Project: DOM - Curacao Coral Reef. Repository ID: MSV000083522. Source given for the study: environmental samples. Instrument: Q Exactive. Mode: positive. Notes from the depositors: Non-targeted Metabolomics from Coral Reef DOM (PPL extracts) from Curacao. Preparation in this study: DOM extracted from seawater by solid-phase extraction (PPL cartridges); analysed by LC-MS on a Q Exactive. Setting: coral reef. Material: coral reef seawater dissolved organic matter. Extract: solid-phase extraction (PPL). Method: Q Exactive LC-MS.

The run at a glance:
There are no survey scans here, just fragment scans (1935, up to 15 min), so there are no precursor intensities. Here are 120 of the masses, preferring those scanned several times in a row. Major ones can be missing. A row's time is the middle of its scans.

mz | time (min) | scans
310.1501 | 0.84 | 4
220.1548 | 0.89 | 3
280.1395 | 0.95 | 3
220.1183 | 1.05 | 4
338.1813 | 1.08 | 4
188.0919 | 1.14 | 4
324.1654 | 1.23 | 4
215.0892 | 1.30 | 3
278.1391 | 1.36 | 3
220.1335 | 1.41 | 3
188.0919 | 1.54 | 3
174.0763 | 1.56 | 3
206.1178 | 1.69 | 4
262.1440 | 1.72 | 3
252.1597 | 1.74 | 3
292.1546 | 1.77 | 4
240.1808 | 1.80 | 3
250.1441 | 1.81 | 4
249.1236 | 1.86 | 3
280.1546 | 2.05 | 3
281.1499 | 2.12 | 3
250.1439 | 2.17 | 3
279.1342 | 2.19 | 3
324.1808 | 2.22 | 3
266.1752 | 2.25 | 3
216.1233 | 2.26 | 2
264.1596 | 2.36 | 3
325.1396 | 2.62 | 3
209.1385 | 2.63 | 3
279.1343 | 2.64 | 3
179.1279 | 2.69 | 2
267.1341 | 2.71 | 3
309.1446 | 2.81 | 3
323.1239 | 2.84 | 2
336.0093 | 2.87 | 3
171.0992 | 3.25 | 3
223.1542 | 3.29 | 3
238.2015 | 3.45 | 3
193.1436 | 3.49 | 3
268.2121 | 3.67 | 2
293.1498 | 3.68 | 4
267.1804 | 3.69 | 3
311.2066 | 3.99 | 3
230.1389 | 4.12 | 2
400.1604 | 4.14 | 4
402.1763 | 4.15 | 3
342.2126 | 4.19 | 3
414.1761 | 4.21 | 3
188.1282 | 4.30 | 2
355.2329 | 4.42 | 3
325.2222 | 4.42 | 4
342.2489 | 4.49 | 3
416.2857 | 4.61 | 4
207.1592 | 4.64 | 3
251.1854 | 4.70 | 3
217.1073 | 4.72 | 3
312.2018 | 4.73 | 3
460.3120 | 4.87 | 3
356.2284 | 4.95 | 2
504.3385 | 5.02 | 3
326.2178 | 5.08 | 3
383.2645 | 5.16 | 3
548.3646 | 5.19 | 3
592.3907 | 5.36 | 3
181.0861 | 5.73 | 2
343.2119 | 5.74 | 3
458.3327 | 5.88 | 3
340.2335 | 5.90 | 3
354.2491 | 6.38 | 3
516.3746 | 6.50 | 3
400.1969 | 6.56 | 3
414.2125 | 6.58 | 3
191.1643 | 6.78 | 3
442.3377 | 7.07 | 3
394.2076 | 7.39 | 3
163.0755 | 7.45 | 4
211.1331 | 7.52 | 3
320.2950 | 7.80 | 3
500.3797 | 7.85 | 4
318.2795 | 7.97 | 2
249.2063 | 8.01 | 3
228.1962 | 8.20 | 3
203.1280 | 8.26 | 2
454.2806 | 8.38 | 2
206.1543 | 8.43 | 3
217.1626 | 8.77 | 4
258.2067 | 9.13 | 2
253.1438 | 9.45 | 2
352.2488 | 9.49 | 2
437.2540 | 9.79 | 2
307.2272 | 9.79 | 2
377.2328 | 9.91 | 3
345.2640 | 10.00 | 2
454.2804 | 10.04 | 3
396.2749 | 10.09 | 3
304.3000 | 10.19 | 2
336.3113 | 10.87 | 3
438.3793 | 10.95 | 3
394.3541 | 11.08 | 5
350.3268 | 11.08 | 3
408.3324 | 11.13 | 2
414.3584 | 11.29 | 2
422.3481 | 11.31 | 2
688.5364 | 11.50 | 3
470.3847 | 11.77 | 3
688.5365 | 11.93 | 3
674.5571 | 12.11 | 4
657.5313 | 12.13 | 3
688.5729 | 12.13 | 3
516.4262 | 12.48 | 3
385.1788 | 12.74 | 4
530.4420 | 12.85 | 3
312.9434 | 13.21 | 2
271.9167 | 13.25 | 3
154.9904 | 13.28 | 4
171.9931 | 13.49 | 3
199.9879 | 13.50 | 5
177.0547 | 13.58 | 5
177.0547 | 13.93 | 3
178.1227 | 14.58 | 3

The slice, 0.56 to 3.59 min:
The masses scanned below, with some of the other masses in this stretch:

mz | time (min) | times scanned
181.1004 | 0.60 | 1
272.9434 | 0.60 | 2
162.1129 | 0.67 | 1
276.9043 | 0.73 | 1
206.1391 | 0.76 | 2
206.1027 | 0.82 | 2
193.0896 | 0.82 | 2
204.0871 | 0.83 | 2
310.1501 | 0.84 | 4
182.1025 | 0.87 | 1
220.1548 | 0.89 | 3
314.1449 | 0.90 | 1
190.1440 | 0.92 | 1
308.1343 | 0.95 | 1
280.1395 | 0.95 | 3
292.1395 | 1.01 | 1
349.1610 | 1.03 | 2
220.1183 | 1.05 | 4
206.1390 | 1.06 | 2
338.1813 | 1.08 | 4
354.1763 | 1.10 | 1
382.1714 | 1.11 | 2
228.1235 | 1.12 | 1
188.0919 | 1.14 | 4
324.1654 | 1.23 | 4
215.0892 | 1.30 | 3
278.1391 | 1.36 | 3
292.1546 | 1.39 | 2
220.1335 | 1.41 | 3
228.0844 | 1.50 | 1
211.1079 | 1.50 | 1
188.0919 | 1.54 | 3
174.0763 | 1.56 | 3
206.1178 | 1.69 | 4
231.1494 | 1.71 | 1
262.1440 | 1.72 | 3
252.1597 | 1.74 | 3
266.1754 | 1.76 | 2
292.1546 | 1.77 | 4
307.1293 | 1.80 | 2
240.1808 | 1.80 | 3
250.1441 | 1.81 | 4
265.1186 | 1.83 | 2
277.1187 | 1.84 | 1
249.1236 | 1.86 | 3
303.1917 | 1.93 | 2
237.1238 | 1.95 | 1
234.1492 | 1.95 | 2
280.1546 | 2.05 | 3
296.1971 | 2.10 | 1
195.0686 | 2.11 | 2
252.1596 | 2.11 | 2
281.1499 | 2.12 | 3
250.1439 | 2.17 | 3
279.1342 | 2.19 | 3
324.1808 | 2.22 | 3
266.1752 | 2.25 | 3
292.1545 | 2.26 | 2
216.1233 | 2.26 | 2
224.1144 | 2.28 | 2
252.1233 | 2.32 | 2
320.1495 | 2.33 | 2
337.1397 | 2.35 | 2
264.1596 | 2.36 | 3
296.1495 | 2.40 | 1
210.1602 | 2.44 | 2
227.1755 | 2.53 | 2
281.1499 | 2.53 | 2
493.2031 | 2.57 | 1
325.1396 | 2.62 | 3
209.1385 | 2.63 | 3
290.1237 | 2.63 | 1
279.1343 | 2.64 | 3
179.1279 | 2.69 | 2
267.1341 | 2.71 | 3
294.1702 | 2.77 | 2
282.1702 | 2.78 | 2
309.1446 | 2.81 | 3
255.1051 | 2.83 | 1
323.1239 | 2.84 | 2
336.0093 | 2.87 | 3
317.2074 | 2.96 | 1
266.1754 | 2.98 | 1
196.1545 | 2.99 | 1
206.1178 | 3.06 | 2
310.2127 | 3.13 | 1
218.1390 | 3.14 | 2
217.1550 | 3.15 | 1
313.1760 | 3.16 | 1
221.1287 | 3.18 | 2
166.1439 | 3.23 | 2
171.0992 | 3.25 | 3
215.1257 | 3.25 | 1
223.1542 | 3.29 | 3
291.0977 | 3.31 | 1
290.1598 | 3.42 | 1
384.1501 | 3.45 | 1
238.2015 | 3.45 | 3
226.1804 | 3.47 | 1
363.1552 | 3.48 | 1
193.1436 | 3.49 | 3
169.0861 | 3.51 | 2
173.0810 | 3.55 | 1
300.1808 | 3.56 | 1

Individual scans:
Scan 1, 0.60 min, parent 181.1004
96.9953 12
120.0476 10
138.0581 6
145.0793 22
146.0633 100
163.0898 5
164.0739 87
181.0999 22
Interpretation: C6H17N2O2S+; most likely C6H16N2O2S as [M+H]+. No structure assigned.
Peak formulas, by exact mass:
  m/z 120.0476 C4H10NOS+
  m/z 138.0581 C4H12NO2S+
  m/z 145.0793 C6H13N2S+
  m/z 146.0633 C6H12NOS+
  m/z 163.0898 C6H15N2OS+
  m/z 164.0739 C6H14NO2S+
  m/z 181.0999 C6H17N2O2S+ (precursor)

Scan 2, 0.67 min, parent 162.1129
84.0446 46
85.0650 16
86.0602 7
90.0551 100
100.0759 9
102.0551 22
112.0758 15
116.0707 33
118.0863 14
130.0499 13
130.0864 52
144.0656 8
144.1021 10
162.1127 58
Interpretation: Ion formula C7H16NO3+; adduct and structure open.
Peak formulas, by exact mass:
  m/z 84.0446 C4H6NO+
  m/z 85.0650 C5H9O+
  m/z 86.0602 C4H8NO+
  m/z 90.0551 C3H8NO2+
  m/z 100.0759 C5H10NO+
  m/z 102.0551 C4H8NO2+
  m/z 112.0758 C6H10NO+
  m/z 116.0707 C5H10NO2+
  m/z 118.0863 C5H12NO2+
  m/z 130.0864 C6H12NO2+
  m/z 144.1021 C7H14NO2+
  m/z 162.1127 C7H16NO3+ (precursor)

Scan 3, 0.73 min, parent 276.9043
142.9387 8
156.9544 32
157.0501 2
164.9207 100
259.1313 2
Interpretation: Likely inorganic or metal-containing ion.

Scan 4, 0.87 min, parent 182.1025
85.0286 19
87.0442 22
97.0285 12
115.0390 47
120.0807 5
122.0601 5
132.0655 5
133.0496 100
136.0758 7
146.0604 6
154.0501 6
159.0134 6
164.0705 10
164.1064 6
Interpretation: C6H16NO5+; most likely C6H12O5 as [M+NH4]+. No structure assigned.
Peak formulas, by exact mass:
  m/z 85.0286 C4H5O2+
  m/z 87.0442 C4H7O2+
  m/z 97.0285 C5H5O2+
  m/z 115.0390 C5H7O3+
  m/z 133.0496 C5H9O4+
Ranked candidates for C6H12O5 [M+NH4]+:
  Methyl alpha-arabinofuranoside, COC1OC(CO)C(O)C1O (0.23)
  COC1OCC(O)C(O)C1O (0.21)
  2-(hydroxymethyl)-2-methoxyoxolane-3,4-diol, COC1(CO)OCC(O)C1O (0.03)
  4-(hydroxymethyl)-2-methoxyoxolane-3,4-diol, COC1OCC(O)(CO)C1O (in silico) (0.03)
  none of these (0.50)

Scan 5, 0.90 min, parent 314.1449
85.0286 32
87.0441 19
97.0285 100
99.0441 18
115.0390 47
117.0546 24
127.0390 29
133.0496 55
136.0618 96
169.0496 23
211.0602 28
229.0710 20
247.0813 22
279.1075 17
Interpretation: C11H24NO9+; most likely C11H20O9 as [M+NH4]+. No structure assigned. Class: Organooxygen compounds.
Peak formulas, by exact mass:
  m/z 85.0286 C4H5O2+
  m/z 87.0441 C4H7O2+
  m/z 97.0285 C5H5O2+
  m/z 99.0441 C5H7O2+
  m/z 115.0390 C5H7O3+
  m/z 117.0546 C5H9O3+
  m/z 127.0390 C6H7O3+
  m/z 133.0496 C5H9O4+
  m/z 169.0496 C8H9O4+
  m/z 211.0602 C10H11O5+
  m/z 229.0710 C10H13O6+
  m/z 247.0813 C10H15O7+
  m/z 279.1075 C11H19O8+

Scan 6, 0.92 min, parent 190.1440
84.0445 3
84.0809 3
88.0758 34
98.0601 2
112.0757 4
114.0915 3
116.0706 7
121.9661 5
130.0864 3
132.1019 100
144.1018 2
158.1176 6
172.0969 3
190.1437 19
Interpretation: C9H20NO3+; most likely C9H19NO3 as [M+H]+. No structure assigned.
Peak formulas, by exact mass:
  m/z 88.0758 C4H10NO+
  m/z 116.0706 C5H10NO2+
  m/z 132.1019 C6H14NO2+
  m/z 158.1176 C8H16NO2+
  m/z 190.1437 C9H20NO3+ (precursor)
Ranked candidates for C9H19NO3 [M+H]+:
  4-[bis(2-hydroxyethyl)amino]pentan-2-one, CC(=O)CC(C)N(CCO)CCO (0.06)
  4-(dimethylamino)-6-methoxy-2-methyloxan-3-ol, COC1CC(N(C)C)C(O)C(C)O1 (0.05)
  none of these (0.89)

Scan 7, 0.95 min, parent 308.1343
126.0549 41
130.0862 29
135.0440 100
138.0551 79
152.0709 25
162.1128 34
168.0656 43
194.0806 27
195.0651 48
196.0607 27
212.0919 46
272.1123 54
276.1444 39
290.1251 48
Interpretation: C12H22NO8+; most likely C12H21NO8 as [M+H]+. No structure assigned.
Peak formulas, by exact mass:
  m/z 126.0549 C6H8NO2+
  m/z 130.0862 C6H12NO2+
  m/z 135.0440 C8H7O2+
  m/z 138.0551 C7H8NO2+
  m/z 152.0709 C8H10NO2+
  m/z 162.1128 C7H16NO3+
  m/z 168.0656 C8H10NO3+
  m/z 194.0806 C10H12NO3+
  m/z 195.0651 C10H11O4+
  m/z 196.0607 C9H10NO4+
  m/z 212.0919 C10H14NO4+
  m/z 272.1123 C12H18NO6+

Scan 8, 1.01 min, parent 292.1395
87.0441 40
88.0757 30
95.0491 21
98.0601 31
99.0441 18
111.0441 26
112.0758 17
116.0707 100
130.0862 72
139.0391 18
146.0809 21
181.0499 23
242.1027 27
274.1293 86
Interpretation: Ion formula C12H22NO7+; adduct and structure open.
Peak formulas, by exact mass:
  m/z 87.0441 C4H7O2+
  m/z 88.0757 C4H10NO+
  m/z 95.0491 C6H7O+
  m/z 98.0601 C5H8NO+
  m/z 99.0441 C5H7O2+
  m/z 111.0441 C6H7O2+
  m/z 112.0758 C6H10NO+
  m/z 116.0707 C5H10NO2+
  m/z 130.0862 C6H12NO2+
  m/z 139.0391 C7H7O3+
  m/z 146.0809 C6H12NO3+
  m/z 181.0499 C9H9O4+
  m/z 242.1027 C11H16NO5+
  m/z 274.1293 C12H20NO6+

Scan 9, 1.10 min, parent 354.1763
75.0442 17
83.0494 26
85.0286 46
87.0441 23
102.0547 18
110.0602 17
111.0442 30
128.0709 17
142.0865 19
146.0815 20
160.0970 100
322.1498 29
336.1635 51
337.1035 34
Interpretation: C14H28NO9+; most likely C14H27NO9 as [M+H]+. No structure assigned. Class: Organooxygen compounds.
Peak formulas, by exact mass:
  m/z 75.0442 C3H7O2+
  m/z 83.0494 C5H7O+
  m/z 85.0286 C4H5O2+
  m/z 87.0441 C4H7O2+
  m/z 102.0547 C4H8NO2+
  m/z 110.0602 C6H8NO+
  m/z 111.0442 C6H7O2+
  m/z 128.0709 C6H10NO2+
  m/z 142.0865 C7H12NO2+
  m/z 146.0815 C6H12NO3+
  m/z 160.0970 C7H14NO3+
  m/z 322.1498 C13H24NO8+

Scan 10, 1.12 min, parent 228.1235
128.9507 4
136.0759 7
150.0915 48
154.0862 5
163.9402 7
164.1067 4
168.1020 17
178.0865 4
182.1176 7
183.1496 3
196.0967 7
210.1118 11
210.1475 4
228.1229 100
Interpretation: Ion formula C11H18NO4+; adduct and structure open.
Peak formulas, by exact mass:
  m/z 136.0759 C8H10NO+
  m/z 150.0915 C9H12NO+
  m/z 154.0862 C8H12NO2+
  m/z 164.1067 C10H14NO+
  m/z 168.1020 C9H14NO2+
  m/z 178.0865 C10H12NO2+
  m/z 182.1176 C10H16NO2+
  m/z 196.0967 C10H14NO3+
  m/z 210.1118 C11H16NO3+
  m/z 228.1229 C11H18NO4+ (precursor)

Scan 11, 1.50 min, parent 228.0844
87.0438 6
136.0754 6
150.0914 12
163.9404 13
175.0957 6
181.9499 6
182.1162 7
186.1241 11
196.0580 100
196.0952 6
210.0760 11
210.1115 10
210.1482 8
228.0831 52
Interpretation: C8H15NNaO5+; most likely C8H15NO5 as [M+Na]+. No structure assigned.
Peak formulas, by exact mass:
  m/z 87.0438 C4H7O2+
  m/z 136.0754 C8H10NO+
  m/z 175.0957 C8H15O4+
  m/z 196.0580 C7H11NNaO4+
  m/z 228.0831 C8H15NNaO5+ (precursor)

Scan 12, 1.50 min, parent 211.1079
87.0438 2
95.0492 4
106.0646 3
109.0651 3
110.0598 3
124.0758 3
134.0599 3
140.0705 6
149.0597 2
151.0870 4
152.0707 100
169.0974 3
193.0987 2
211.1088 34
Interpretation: C10H15N2O3+; most likely C10H14N2O3 as [M+H]+. No structure assigned.
Peak formulas, by exact mass:
  m/z 140.0705 C7H10NO2+
  m/z 152.0707 C8H10NO2+
  m/z 211.1088 C10H15N2O3+ (precursor)

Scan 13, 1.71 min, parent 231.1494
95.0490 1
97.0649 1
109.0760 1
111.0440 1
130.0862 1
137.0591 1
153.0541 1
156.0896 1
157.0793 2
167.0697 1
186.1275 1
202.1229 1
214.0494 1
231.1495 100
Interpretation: Losses from the precursor: CH3NO to 186.1275. By mass alone: 109.0760 C6H9N2+, 97.0649 C6H9O+, 95.0490 C6H7O+.

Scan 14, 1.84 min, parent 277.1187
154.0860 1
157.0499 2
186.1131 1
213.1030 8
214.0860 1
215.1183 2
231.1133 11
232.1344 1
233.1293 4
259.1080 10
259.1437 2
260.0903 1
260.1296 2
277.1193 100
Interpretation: Ion formula C14H17N2O4+; adduct and structure open.
Peak formulas, by exact mass:
  m/z 154.0860 C8H12NO2+
  m/z 157.0499 C7H9O4+
  m/z 213.1030 C13H13N2O+
  m/z 214.0860 C13H12NO2+
  m/z 215.1183 C13H15N2O+
  m/z 231.1133 C13H15N2O2+
  m/z 233.1293 C13H17N2O2+
  m/z 259.1080 C14H15N2O3+
  m/z 277.1193 C14H17N2O4+ (precursor)

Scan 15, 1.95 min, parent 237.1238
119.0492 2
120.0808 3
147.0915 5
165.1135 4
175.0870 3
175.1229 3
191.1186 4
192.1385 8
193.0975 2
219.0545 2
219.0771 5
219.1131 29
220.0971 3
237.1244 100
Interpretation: Best ion formula, uncertain: C12H17N2O3+.
Peak formulas, by exact mass:
  m/z 119.0492 C8H7O+
  m/z 120.0808 C8H10N+
  m/z 147.0915 C9H11N2+
  m/z 175.0870 C10H11N2O+
  m/z 175.1229 C11H15N2+
  m/z 191.1186 C11H15N2O+
  m/z 193.0975 C10H13N2O2+
  m/z 219.1131 C12H15N2O2+
  m/z 220.0971 C12H14NO3+
  m/z 237.1244 C12H17N2O3+ (precursor)

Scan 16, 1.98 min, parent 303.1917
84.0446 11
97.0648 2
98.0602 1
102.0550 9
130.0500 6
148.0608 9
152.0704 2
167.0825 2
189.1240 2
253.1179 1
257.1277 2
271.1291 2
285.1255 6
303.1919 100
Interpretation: Ion formula C14H27N2O5+; adduct and structure open.
Peak formulas, by exact mass:
  m/z 84.0446 C4H6NO+
  m/z 97.0648 C6H9O+
  m/z 98.0602 C5H8NO+
  m/z 102.0550 C4H8NO2+
  m/z 130.0500 C5H8NO3+
  m/z 148.0608 C5H10NO4+
  m/z 152.0704 C8H10NO2+
  m/z 189.1240 C8H17N2O3+
  m/z 303.1919 C14H27N2O5+ (precursor)

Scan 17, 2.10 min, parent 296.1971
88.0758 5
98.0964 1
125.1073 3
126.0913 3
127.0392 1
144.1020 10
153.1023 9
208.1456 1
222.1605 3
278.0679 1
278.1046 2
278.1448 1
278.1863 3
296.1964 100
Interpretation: C15H26N3O3+; most likely C15H25N3O3 as [M+H]+. No structure assigned.
Peak formulas, by exact mass:
  m/z 88.0758 C4H10NO+
  m/z 98.0964 C6H12N+
  m/z 125.1073 C7H13N2+
  m/z 126.0913 C7H12NO+
  m/z 127.0392 C6H7O3+
  m/z 144.1020 C7H14NO2+
  m/z 153.1023 C8H13N2O+
  m/z 222.1605 C12H20N3O+
  m/z 278.1863 C15H24N3O2+
  m/z 296.1964 C15H26N3O3+ (precursor)

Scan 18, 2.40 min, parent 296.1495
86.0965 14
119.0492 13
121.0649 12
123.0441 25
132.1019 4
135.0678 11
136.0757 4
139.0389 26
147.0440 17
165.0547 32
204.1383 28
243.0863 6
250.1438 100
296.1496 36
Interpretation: C15H22NO5+; most likely C15H21NO5 as [M+H]+. No structure assigned.
Peak formulas, by exact mass:
  m/z 86.0965 C5H12N+
  m/z 119.0492 C8H7O+
  m/z 121.0649 C8H9O+
  m/z 123.0441 C7H7O2+
  m/z 132.1019 C6H14NO2+
  m/z 135.0678 C8H9NO+•
  m/z 136.0757 C8H10NO+
  m/z 139.0389 C7H7O3+
  m/z 147.0440 C9H7O2+
  m/z 165.0547 C9H9O3+
  m/z 204.1383 C13H18NO+
  m/z 250.1438 C14H20NO3+
  m/z 296.1496 C15H22NO5+ (precursor)
Ranked candidates for C15H21NO5 [M+H]+:
  CC(C)CC(NC(Cc1ccc(O)cc1)C(=O)O)C(=O)O (0.11)
  none of these (0.89)

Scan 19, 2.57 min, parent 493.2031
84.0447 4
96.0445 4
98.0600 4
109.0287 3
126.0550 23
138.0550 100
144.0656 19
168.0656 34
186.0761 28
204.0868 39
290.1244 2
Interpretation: Ion formula C20H33N2O12+; adduct and structure open. Class: Organooxygen compounds.
Peak formulas, by exact mass:
  m/z 84.0447 C4H6NO+
  m/z 96.0445 C5H6NO+
  m/z 98.0600 C5H8NO+
  m/z 126.0550 C6H8NO2+
  m/z 138.0550 C7H8NO2+
  m/z 144.0656 C6H10NO3+
  m/z 168.0656 C8H10NO3+
  m/z 186.0761 C8H12NO4+
  m/z 204.0868 C8H14NO5+

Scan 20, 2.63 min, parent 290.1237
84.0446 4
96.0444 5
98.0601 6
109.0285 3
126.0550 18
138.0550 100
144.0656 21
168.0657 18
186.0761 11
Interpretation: Ion formula C12H20NO7+; adduct and structure open.
Peak formulas, by exact mass:
  m/z 96.0444 C5H6NO+
  m/z 98.0601 C5H8NO+
  m/z 126.0550 C6H8NO2+
  m/z 138.0550 C7H8NO2+
  m/z 144.0656 C6H10NO3+
  m/z 168.0657 C8H10NO3+
  m/z 186.0761 C8H12NO4+

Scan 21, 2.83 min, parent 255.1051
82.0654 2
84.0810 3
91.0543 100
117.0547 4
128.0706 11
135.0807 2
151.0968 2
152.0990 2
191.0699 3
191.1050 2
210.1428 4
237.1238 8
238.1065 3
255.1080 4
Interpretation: By mass alone: 128.0706 C6H10NO2+, 91.0543 C7H7+. Commonly read as 91.0543 (benzyl or tropylium), though other structures fit.

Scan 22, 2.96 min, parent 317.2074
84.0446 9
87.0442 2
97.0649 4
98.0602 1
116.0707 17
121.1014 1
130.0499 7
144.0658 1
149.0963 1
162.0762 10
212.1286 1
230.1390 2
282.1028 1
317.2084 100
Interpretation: Ion formula C15H29N2O5+; adduct and structure open.
Peak formulas, by exact mass:
  m/z 84.0446 C4H6NO+
  m/z 87.0442 C4H7O2+
  m/z 97.0649 C6H9O+
  m/z 98.0602 C5H8NO+
  m/z 116.0707 C5H10NO2+
  m/z 121.1014 C9H13+
  m/z 130.0499 C5H8NO3+
  m/z 144.0658 C6H10NO3+
  m/z 149.0963 C10H13O+
  m/z 162.0762 C6H12NO4+
  m/z 212.1286 C11H18NO3+
  m/z 230.1390 C11H20NO4+
  m/z 317.2084 C15H29N2O5+ (precursor)

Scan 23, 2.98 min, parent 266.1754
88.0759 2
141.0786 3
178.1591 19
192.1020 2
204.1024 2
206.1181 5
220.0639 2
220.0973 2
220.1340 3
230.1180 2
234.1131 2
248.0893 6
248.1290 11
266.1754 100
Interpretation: Ion formula C15H24NO3+; adduct and structure open.
Peak formulas, by exact mass:
  m/z 88.0759 C4H10NO+
  m/z 178.1591 C12H20N+
  m/z 192.1020 C11H14NO2+
  m/z 204.1024 C12H14NO2+
  m/z 206.1181 C12H16NO2+
  m/z 220.1340 C13H18NO2+
  m/z 266.1754 C15H24NO3+ (precursor)

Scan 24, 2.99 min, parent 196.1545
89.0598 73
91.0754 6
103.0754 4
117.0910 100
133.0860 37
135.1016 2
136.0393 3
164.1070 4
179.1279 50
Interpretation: [M+NH4]+ of C8H18O4, probably 2-[2-(2-Ethoxyethoxy)ethoxy]ethanol, CCOCCOCCOCCO.
Peak formulas, by exact mass:
  m/z 89.0598 C4H9O2+
  m/z 91.0754 C4H11O2+
  m/z 117.0910 C6H13O2+ (*CCOCCOCC)
  m/z 133.0860 C6H13O3+
  m/z 179.1279 C8H19O4+
Ranked candidates for C8H18O4 [M+NH4]+:
  2-[2-(2-Ethoxyethoxy)ethoxy]ethanol, CCOCCOCCOCCO (0.74)
  none of these (0.26)

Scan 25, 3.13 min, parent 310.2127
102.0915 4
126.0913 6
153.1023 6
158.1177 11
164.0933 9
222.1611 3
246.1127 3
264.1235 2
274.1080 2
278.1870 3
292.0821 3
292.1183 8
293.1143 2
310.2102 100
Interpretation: Losses from the precursor: CH4O to 278.1870. By mass alone: 158.1177 C8H16NO2+, 153.1023 C8H13N2O+, 126.0913 C7H12NO+, 102.0915 C5H12NO+.

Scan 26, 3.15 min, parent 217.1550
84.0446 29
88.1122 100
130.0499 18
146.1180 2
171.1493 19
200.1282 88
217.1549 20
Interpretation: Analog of Theanine (CCNC(=O)CCC(N)C(=O)O); mass difference +42.0470, +C3H6. (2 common, 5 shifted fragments) Likely C10H20N2O3, observed as [M+H]+. Treat the relationship as a lead only.
Peak formulas, by exact mass:
  m/z 84.0446 C4H6NO+
  m/z 88.1122 C5H14N+
  m/z 130.0499 C5H8NO3+
  m/z 171.1493 C9H19N2O+
  m/z 200.1282 C10H18NO3+
  m/z 217.1549 C10H21N2O3+ (precursor)

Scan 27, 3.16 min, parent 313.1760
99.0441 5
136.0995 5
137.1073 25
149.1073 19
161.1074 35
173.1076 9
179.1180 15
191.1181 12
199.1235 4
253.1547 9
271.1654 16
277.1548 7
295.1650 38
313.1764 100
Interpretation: C15H25N2O5+; most likely C15H24N2O5 as [M+H]+. No structure assigned. Class: Benzene and substituted derivatives.
Peak formulas, by exact mass:
  m/z 99.0441 C5H7O2+
  m/z 136.0995 C8H12N2+•
  m/z 137.1073 C8H13N2+
  m/z 149.1073 C9H13N2+
  m/z 161.1074 C10H13N2+
  m/z 179.1180 C10H15N2O+
  m/z 191.1181 C11H15N2O+
  m/z 199.1235 C13H15N2+
  m/z 253.1547 C13H21N2O3+
  m/z 271.1654 C13H23N2O4+
  m/z 277.1548 C15H21N2O3+
  m/z 295.1650 C15H23N2O4+
  m/z 313.1764 C15H25N2O5+ (precursor)
Ranked candidates for C15H24N2O5 [M+H]+:
  CC(=O)Nc1cc(C)c(C)cc1NCC(O)C(O)C(O)CO (in silico) (0.21)
  none of these (0.79)

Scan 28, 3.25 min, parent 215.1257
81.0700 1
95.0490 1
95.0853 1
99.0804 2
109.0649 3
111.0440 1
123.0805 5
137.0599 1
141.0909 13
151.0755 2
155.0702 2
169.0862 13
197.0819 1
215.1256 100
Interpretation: C9H20NaO4+; most likely C9H20O4 as [M+Na]+. No structure assigned. Another ion of the same compound would help confirm this.
Peak formulas, by exact mass:
  m/z 81.0700 C6H9+
  m/z 95.0490 C6H7O+
  m/z 95.0853 C7H11+
  m/z 99.0804 C6H11O+
  m/z 109.0649 C7H9O+
  m/z 123.0805 C8H11O+
  m/z 141.0909 C8H13O2+
  m/z 215.1256 C9H20NaO4+ (precursor)

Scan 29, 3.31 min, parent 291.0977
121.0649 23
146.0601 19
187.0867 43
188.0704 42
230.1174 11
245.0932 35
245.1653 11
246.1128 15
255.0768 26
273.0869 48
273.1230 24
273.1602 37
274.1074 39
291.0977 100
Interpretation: C14H15N2O5+; most likely C14H14N2O5 as [M+H]+. No structure assigned.
Peak formulas, by exact mass:
  m/z 121.0649 C8H9O+
  m/z 146.0601 C9H8NO+
  m/z 187.0867 C11H11N2O+
  m/z 188.0704 C11H10NO2+
  m/z 255.0768 C14H11N2O3+
  m/z 273.0869 C14H13N2O4+
  m/z 291.0977 C14H15N2O5+ (precursor)

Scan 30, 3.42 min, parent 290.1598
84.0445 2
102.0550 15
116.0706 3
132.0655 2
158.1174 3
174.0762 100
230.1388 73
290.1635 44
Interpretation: Best ion formula, uncertain: C13H24NO6+.
Peak formulas, by exact mass:
  m/z 102.0550 C4H8NO2+
  m/z 174.0762 C7H12NO4+
  m/z 230.1388 C11H20NO4+

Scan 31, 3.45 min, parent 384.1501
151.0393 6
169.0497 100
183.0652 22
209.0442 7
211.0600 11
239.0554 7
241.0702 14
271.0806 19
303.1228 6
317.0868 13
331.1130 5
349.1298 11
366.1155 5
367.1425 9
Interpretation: C14H26NO11+; most likely C14H22O11 as [M+NH4]+. No structure assigned.
Peak formulas, by exact mass:
  m/z 151.0393 C8H7O3+
  m/z 169.0497 C8H9O4+
  m/z 183.0652 C9H11O4+
  m/z 209.0442 C10H9O5+
  m/z 211.0600 C10H11O5+
  m/z 239.0554 C11H11O6+
  m/z 241.0702 C11H13O6+
  m/z 271.0806 C12H15O7+
  m/z 317.0868 C13H17O9+

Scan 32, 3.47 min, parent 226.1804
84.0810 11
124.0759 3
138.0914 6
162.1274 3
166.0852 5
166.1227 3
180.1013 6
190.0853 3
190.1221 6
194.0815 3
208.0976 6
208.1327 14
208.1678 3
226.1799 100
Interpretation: Best ion formula, uncertain: C13H24NO2+. Another ion of the same compound would help confirm this.

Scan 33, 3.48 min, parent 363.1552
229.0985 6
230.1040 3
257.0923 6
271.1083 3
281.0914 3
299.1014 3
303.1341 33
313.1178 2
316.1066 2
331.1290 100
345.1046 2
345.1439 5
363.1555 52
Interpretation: C18H23N2O6+; most likely C18H22N2O6 as [M+H]+. No structure assigned.
Peak formulas, by exact mass:
  m/z 257.0923 C14H13N2O3+
  m/z 303.1341 C16H19N2O4+
  m/z 331.1290 C17H19N2O5+
  m/z 345.1439 C18H21N2O5+
  m/z 363.1555 C18H23N2O6+ (precursor)

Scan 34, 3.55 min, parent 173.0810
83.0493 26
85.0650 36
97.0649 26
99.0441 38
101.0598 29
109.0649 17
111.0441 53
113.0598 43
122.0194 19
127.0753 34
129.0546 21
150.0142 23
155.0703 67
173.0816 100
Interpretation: Ion formula C8H13O4+; adduct and structure open.
Peak formulas, by exact mass:
  m/z 83.0493 C5H7O+
  m/z 85.0650 C5H9O+
  m/z 97.0649 C6H9O+
  m/z 99.0441 C5H7O2+
  m/z 101.0598 C5H9O2+
  m/z 109.0649 C7H9O+
  m/z 111.0441 C6H7O2+
  m/z 113.0598 C6H9O2+
  m/z 127.0753 C7H11O2+
  m/z 129.0546 C6H9O3+
  m/z 155.0703 C8H11O3+
  m/z 173.0816 C8H13O4+ (precursor)

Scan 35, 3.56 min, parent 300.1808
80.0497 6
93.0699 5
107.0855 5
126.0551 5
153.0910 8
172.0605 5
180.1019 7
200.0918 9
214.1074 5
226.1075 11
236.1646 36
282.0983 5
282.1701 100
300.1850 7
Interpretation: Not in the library, but it fragments like Dainic Acid A (CC(C)=CCC=C(C)C1CNC(C(=O)O)C1CC(=O)O) offset by +18.0106 = +H2O. (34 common, 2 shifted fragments) Ion formula C15H26NO5+. The formula is firmer than the structure.
Peak formulas, by exact mass:
  m/z 80.0497 C5H6N+
  m/z 93.0699 C7H9+
  m/z 107.0855 C8H11+
  m/z 126.0551 C6H8NO2+
  m/z 153.0910 C9H13O2+
  m/z 172.0605 C7H10NO4+
  m/z 180.1019 C10H14NO2+
  m/z 200.0918 C9H14NO4+
  m/z 214.1074 C10H16NO4+
  m/z 226.1075 C11H16NO4+
  m/z 236.1646 C14H22NO2+
  m/z 282.1701 C15H24NO4+

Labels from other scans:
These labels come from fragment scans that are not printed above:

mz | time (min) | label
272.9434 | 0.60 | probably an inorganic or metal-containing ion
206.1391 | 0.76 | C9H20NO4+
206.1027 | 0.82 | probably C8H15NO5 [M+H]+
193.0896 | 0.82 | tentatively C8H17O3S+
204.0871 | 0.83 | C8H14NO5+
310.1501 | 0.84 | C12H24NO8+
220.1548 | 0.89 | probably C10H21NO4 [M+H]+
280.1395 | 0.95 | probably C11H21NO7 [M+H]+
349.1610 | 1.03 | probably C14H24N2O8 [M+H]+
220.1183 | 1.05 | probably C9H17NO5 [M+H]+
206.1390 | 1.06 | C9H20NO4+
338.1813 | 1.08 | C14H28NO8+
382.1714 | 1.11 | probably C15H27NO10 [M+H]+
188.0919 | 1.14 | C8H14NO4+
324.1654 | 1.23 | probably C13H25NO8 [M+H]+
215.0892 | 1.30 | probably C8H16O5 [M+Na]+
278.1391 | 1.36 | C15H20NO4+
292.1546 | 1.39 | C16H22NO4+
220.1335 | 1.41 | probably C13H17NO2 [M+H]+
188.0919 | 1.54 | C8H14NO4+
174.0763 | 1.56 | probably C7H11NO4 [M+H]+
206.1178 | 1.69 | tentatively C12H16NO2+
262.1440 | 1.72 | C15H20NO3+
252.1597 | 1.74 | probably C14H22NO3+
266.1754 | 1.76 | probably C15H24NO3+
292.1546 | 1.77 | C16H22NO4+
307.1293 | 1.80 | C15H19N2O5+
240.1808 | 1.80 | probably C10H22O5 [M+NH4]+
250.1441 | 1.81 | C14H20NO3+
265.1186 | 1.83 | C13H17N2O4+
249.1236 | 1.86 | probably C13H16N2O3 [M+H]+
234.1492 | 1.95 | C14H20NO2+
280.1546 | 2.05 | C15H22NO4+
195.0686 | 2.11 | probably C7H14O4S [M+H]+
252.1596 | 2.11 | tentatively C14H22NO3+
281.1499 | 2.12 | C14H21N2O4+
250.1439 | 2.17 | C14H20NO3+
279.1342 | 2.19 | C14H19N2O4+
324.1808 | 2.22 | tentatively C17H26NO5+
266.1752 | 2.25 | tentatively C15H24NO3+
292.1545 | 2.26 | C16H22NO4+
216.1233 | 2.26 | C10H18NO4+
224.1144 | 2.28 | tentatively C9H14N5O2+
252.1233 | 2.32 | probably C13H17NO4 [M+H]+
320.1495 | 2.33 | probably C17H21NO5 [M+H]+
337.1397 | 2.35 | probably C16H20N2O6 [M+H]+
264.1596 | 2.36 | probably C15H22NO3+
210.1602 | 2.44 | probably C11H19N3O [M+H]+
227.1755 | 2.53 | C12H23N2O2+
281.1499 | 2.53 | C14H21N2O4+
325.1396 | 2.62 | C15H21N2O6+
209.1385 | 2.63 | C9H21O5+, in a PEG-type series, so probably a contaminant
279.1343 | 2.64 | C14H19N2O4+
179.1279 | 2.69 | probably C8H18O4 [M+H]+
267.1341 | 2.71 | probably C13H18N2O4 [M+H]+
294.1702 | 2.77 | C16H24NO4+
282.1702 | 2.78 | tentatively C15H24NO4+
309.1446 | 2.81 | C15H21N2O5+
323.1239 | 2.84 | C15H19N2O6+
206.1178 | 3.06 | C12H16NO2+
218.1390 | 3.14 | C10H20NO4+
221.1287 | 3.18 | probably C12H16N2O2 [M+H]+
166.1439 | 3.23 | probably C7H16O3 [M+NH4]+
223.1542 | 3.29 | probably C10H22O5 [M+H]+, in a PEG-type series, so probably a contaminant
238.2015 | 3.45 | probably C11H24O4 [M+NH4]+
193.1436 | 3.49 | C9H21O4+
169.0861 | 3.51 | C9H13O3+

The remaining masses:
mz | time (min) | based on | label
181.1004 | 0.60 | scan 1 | probably C6H16N2O2S [M+H]+
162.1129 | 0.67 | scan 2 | C7H16NO3+
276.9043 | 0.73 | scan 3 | probably an inorganic or metal-containing ion
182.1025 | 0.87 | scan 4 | probably C6H12O5 [M+NH4]+
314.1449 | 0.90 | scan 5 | probably C11H20O9 [M+NH4]+
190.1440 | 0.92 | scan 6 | probably C9H19NO3 [M+H]+
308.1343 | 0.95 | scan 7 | probably C12H21NO8 [M+H]+
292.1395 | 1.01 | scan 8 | C12H22NO7+
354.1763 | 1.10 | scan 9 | probably C14H27NO9 [M+H]+
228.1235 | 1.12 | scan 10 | C11H18NO4+
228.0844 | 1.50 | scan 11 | probably C8H15NO5 [M+Na]+
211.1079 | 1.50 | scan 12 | probably C10H14N2O3 [M+H]+
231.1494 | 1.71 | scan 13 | unassigned
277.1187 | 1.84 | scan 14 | C14H17N2O4+
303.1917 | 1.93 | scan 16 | C14H27N2O5+
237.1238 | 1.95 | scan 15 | tentatively C12H17N2O3+
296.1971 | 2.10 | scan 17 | probably C15H25N3O3 [M+H]+
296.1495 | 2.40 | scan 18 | probably C15H21NO5 [M+H]+
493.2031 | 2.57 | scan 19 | C20H33N2O12+
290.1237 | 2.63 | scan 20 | C12H20NO7+
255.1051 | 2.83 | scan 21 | unassigned
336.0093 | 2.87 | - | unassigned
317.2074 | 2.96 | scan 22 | C15H29N2O5+
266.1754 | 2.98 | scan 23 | C15H24NO3+
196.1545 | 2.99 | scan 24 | likely 2-[2-(2-Ethoxyethoxy)ethoxy]ethanol, C8H18O4 [M+NH4]+, usually a lab contaminant
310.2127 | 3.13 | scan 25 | unassigned
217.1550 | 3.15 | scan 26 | probably C10H20N2O3 [M+H]+
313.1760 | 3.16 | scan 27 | probably C15H24N2O5 [M+H]+
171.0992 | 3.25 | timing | probably [M+Na]+ of the molecule that gives 166.1439 (C7H16O3)
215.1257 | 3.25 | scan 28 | probably C9H20O4 [M+Na]+
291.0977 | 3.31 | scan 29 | probably C14H14N2O5 [M+H]+
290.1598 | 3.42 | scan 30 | tentatively C13H24NO6+
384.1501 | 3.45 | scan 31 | probably C14H22O11 [M+NH4]+
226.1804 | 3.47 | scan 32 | tentatively C13H24NO2+
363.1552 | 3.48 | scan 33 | probably C18H22N2O6 [M+H]+
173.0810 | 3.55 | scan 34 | C8H13O4+
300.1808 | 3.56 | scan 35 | C15H26NO5+

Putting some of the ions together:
- At 3.23 min, 2 masses probably come from one molecule, C7H16O3: 166.1439 [M+NH4]+ and 171.0992 [M+Na]+.